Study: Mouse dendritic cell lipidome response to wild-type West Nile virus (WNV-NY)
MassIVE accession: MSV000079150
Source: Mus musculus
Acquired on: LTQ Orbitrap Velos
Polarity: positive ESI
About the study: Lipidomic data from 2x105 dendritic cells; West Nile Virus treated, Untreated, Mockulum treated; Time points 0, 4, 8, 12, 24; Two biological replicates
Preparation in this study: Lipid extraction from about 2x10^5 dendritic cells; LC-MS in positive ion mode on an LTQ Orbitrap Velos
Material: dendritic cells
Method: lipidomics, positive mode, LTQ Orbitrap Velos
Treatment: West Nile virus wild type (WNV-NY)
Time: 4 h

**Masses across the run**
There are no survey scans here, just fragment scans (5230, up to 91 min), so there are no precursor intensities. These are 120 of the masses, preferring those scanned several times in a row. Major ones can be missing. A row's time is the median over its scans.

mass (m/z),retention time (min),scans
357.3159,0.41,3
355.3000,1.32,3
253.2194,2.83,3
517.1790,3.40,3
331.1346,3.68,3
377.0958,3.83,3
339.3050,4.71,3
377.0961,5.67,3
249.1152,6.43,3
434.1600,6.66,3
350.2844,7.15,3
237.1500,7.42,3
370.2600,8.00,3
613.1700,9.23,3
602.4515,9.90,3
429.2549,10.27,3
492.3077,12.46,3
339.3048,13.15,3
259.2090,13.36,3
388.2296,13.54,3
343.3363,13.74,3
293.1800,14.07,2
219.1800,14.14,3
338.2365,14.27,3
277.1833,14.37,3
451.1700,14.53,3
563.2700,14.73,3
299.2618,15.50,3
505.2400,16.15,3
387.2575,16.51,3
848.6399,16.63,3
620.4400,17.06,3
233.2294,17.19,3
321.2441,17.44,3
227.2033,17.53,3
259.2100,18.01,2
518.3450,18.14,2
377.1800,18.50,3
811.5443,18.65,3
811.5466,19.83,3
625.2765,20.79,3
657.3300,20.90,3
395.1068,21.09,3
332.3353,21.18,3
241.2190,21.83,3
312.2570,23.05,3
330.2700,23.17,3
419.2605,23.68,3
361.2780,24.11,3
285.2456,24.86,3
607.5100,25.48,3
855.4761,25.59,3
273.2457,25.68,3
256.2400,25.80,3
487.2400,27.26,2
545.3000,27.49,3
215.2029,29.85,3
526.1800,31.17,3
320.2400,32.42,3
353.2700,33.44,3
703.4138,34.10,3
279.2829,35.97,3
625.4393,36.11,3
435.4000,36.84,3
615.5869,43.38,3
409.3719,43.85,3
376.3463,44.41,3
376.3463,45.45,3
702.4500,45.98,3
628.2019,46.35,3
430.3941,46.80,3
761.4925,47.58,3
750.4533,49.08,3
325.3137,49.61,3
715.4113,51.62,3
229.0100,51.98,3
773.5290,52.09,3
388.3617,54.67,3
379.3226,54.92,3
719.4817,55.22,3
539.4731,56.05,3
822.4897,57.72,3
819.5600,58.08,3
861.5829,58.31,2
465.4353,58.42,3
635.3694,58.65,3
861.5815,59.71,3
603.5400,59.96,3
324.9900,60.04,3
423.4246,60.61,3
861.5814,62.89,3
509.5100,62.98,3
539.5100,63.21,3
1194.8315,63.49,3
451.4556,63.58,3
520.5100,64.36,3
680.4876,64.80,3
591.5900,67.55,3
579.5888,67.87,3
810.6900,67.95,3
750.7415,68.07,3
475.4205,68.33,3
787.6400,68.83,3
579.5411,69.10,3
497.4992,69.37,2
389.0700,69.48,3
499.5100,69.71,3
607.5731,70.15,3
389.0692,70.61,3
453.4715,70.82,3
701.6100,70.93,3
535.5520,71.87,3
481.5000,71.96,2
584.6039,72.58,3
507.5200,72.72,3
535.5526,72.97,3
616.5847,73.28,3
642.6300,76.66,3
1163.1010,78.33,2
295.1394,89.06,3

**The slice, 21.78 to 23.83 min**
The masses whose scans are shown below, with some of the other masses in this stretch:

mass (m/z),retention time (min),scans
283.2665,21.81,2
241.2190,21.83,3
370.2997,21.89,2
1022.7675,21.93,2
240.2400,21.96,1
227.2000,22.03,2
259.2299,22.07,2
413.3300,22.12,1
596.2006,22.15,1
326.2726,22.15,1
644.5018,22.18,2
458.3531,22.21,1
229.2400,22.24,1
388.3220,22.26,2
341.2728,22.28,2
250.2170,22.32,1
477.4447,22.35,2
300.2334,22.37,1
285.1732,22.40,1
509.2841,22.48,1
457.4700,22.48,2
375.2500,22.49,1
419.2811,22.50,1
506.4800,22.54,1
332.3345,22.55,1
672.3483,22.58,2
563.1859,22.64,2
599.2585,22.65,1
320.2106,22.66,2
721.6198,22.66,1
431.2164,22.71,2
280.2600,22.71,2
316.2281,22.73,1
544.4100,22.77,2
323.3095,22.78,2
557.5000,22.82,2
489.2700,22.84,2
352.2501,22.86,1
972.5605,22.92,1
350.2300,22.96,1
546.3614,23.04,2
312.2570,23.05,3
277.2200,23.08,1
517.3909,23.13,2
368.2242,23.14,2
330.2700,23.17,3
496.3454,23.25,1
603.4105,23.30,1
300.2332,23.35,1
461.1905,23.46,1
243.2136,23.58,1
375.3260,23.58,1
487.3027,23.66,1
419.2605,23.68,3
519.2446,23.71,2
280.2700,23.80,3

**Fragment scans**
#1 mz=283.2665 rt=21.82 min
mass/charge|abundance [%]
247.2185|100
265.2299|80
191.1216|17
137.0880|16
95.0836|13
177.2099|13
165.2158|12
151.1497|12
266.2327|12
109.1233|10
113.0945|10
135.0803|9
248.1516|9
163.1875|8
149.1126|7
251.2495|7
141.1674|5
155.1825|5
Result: The ion is C18H35O2+. This scan alone may not settle the call. Some main peaks are unassigned, so the spectrum may be mixed.

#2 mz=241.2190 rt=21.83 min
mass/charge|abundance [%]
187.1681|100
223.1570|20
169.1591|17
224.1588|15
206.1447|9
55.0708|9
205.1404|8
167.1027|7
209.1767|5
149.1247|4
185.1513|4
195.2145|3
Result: The ion is C15H29O2+. This scan alone may not settle the call.

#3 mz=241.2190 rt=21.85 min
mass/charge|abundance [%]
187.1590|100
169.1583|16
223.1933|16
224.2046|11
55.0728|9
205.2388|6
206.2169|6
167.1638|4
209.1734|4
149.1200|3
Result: The ion is C15H29O2+. This scan alone may not settle the call. Some main peaks are unassigned, so the spectrum may be mixed.

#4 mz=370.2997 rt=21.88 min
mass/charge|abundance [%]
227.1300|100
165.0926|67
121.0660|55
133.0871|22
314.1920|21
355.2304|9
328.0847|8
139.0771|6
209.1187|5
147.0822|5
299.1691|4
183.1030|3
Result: Likely formula C21H36O4 ([M+NH4]+, ion C21H40NO4+).
Peak formulas, by exact mass: m/z 121.0660 C8H9O+; m/z 139.0771 C8H11O2+; m/z 147.0822 C10H11O+; m/z 165.0926 C10H13O2+; m/z 227.1300 C12H19O4+

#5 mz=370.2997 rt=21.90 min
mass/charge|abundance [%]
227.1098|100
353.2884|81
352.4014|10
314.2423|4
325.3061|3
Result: Tentative composition C21H40NO4+. Some main peaks are unassigned, so the spectrum may be mixed.

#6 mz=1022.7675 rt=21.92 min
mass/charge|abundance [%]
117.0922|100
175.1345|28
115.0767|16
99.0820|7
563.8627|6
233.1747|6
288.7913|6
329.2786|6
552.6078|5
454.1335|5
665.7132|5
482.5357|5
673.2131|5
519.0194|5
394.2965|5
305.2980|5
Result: [M+NH4]+ of C51H104O18; best candidate, uncertain: CC(O)COC(C)COC(C)COC(C)COC(C)COC(C)COC(C)COC(C)COC(C)COC(C)COC(C)COC(C)COC(C)COC(C)COC(C)COC(C)COC(C)CO.
Structure candidates for C51H104O18 [M+NH4]+, most likely first: CC(O)COC(C)COC(C)COC(C)COC(C)COC(C)COC(C)COC(C)COC(C)COC(C)COC(C)COC(C)COC(C)COC(C)COC(C)COC(C)COC(C)CO, p=0.57; none of these, p=0.43
Peak formulas, by exact mass: m/z 99.0820 C6H11O+; m/z 115.0767 C6H11O2+; m/z 117.0922 C6H13O2+; m/z 175.1345 C9H19O3+; m/z 233.1747 C12H25O4+; m/z 482.5357 C32H68NO+

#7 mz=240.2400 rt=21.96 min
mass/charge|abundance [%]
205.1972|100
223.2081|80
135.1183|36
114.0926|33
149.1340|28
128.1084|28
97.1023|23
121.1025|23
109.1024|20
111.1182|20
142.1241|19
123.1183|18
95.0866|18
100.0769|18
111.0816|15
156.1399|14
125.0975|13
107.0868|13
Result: Unknown.

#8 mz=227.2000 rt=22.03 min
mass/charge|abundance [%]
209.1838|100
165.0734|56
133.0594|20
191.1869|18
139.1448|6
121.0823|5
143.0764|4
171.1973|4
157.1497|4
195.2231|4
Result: Tentative composition C14H27O2+. This scan alone may not settle the call. Some main peaks are unassigned, so the spectrum may be mixed.

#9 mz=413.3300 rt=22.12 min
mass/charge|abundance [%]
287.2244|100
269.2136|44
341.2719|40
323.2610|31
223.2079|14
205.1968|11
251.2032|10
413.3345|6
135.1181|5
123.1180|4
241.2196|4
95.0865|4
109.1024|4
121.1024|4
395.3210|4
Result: Tentative composition C24H45O5+.
Peak formulas, by exact mass: m/z 95.0865 C7H11+; m/z 109.1024 C8H13+; m/z 123.1180 C9H15+; m/z 135.1181 C10H15+; m/z 205.1968 C15H25+; m/z 223.2079 C15H27O+; m/z 241.2196 C15H29O2+; m/z 251.2032 C16H27O2+; m/z 269.2136 C16H29O3+; m/z 287.2244 C16H31O4+; m/z 323.2610 C20H35O3+ (C4H10O2 lost); m/z 341.2719 C20H37O4+ (C4H8O lost); m/z 413.3345 C24H45O5+ precursor

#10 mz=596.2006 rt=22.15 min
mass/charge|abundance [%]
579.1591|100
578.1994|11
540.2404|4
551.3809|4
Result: Formula candidates: C27H34NO14+, score 0.23.

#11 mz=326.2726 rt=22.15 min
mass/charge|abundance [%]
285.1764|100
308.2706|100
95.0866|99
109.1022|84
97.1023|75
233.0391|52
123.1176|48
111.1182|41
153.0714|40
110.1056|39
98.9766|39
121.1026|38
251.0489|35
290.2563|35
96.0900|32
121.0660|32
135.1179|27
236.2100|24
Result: Tentative composition C19H36NO3+.

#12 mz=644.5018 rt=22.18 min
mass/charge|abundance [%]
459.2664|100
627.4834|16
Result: The ion is C32H70NO11+. This scan alone may not settle the call.

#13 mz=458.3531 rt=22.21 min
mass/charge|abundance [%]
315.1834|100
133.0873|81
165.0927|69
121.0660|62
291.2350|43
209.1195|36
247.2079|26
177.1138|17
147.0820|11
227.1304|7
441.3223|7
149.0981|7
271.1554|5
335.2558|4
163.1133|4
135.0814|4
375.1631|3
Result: Tentatively CCCCCCC(C)(C)c1ccc(OCCOCCOCCOCCOCCO)cc1 or a related isomer (C25H44O6, [M+NH4]+). Likely class: Benzene and substituted derivatives.
Structure candidates for C25H44O6 [M+NH4]+, most likely first: CCCCCCC(C)(C)c1ccc(OCCOCCOCCOCCOCCO)cc1, p=0.26; CCCCCCCCCc1ccc(OCCOCCOCCOCCOCCO)cc1, p=0.11; CCCCCC(C)(CC)c1ccc(OCCOCCOCCOCCOCCO)cc1, p=0.04; CCC(C)CCC(CC)c1ccc(OCCOCCOCCOCCOCCO)cc1, p=0.04; none of these, p=0.55
Peak formulas, by exact mass: m/z 121.0660 C8H9O+; m/z 147.0820 C10H11O+; m/z 149.0981 C10H13O+; m/z 165.0927 C10H13O2+; m/z 209.1195 C12H17O3+; m/z 227.1304 C12H19O4+; m/z 247.2079 C17H27O+; m/z 271.1554 C14H23O5+; m/z 315.1834 C16H27O6+; m/z 441.3223 C25H45O6+ (NH3 lost)

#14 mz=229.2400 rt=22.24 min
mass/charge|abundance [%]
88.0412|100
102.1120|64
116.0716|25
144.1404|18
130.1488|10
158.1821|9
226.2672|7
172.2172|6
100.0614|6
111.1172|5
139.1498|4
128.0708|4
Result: No annotation.

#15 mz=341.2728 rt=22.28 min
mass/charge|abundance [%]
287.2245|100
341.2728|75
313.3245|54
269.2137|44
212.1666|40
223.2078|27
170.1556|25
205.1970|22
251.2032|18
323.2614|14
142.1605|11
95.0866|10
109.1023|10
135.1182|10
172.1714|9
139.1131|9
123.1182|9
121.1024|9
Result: Losses from the precursor: H2O to 323.2614. Fragments with one fitting formula: 142.1605 C9H20N+.

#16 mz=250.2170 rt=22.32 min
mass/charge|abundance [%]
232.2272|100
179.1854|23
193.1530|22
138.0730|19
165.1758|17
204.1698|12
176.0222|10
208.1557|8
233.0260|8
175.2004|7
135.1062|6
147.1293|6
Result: Tentative composition C16H28NO+. This scan alone may not settle the call. Some main peaks are unassigned, so the spectrum may be mixed.

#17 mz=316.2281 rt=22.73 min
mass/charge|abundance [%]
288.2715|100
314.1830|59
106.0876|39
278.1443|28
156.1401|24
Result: Tentative composition C18H31NNaO2+. This ion alone may not settle the call.

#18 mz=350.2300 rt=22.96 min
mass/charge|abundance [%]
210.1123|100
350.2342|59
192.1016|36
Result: Likely formula C18H33NO4 ([M+Na]+, ion C18H33NNaO4+).
Peak formulas, by exact mass: m/z 192.1016 C9H15NNaO2+; m/z 350.2342 C18H33NNaO4+ precursor

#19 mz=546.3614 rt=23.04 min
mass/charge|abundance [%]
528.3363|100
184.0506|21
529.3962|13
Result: The ion is C28H53NO7P+. This scan alone may not settle the call. Some main peaks are unassigned, so the spectrum may be mixed.

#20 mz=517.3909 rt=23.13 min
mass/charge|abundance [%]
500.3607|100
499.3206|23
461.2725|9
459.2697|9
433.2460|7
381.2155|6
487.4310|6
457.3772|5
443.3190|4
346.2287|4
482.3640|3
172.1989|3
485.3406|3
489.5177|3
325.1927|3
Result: Not annotated.

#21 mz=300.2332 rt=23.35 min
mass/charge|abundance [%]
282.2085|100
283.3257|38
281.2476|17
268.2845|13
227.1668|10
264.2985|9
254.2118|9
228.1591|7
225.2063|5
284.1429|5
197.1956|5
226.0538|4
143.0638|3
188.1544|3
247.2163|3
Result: The ion is C18H31NNaO+. This ion alone may not settle the call. Some main peaks are unassigned, so the spectrum may be mixed.

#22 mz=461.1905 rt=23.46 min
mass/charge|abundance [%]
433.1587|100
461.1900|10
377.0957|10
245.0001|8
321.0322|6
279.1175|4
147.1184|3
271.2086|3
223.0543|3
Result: Losses from the precursor: C2H4 to 433.1587. Formula candidates: C18H29N4O10+, score 0.10.

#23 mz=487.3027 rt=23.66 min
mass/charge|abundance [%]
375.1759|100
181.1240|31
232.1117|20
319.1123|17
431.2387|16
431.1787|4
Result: Likely formula C29H43O4P ([M+H]+, ion C29H44O4P+).
Structure candidates for C29H43O4P [M+H]+, most likely first: CC(C)(C)c1cc2c(c(C(C)(C)C)c1)OP(=O)(O)Oc1c(cc(C(C)(C)C)cc1C(C)(C)C)C2, p=0.36; none of these, p=0.64
Peak formulas, by exact mass: m/z 319.1123 C17H20O4P+; m/z 375.1759 C21H28O4P+; m/z 431.2387 C25H36O4P+ (C4H8 lost)

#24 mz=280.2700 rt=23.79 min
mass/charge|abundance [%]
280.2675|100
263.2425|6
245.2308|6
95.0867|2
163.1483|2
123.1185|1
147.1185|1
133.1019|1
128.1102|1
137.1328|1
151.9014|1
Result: Losses from the precursor: NH3 to 263.2425. Fragments with one fitting formula: 128.1102 C7H14NO+.

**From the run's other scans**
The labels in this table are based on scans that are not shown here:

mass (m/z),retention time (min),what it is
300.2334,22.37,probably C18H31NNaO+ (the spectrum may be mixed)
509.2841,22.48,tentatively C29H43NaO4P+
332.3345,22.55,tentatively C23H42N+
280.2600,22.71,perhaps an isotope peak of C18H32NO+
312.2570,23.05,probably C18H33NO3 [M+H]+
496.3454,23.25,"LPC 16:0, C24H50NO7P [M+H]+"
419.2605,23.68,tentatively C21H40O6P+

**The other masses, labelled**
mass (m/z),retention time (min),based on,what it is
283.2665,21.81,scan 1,probably C18H35O2+ (the spectrum may be mixed)
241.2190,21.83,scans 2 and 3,probably C15H29O2+
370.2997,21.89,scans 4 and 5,probably C21H36O4 [M+NH4]+
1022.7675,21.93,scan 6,"tentatively CC(O)COC(C)COC(C)COC(C)COC(C)COC(C)COC(C)COC(C)COC(C)COC(C)COC(C)COC(C)COC(C)COC(C)COC(C)COC(C)COC(C)CO, C51H104O18 [M+NH4]+, usually a lab contaminant"
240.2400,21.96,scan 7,no label
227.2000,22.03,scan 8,tentatively C14H27O2+ (the spectrum may be mixed)
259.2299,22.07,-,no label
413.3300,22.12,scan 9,tentatively C24H45O5+
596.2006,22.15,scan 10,no label
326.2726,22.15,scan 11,tentatively C19H36NO3+
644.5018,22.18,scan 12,probably C32H70NO11+
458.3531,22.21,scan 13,"tentatively CCCCCCC(C)(C)c1ccc(OCCOCCOCCOCCOCCO)cc1 or an isomer, C25H44O6 [M+NH4]+, usually a lab contaminant"
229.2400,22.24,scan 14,no label
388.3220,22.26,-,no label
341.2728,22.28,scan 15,no label
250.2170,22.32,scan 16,tentatively C16H28NO+ (the spectrum may be mixed)
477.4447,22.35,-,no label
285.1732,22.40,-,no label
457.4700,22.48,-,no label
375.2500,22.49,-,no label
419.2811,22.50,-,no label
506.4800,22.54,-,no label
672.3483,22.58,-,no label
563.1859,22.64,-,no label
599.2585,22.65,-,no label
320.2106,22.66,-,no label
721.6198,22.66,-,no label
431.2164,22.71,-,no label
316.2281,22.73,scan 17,tentatively C18H31NNaO2+
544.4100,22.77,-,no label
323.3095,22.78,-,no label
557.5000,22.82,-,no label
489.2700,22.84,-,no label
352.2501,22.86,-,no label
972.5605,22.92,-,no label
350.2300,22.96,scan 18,probably C18H33NO4 [M+Na]+
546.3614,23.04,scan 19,probably C28H53NO7P+ (the spectrum may be mixed)
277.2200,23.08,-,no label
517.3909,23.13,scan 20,no label
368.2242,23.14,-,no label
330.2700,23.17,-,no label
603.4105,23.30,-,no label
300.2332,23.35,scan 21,probably C18H31NNaO+ (the spectrum may be mixed)
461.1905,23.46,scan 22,no label
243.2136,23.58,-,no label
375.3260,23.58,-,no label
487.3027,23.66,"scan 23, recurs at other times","probably C29H43O4P [M+H]+ (perhaps background, or a peak's tail)"
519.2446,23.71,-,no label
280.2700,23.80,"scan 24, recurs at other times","no label (perhaps background, or a peak's tail)"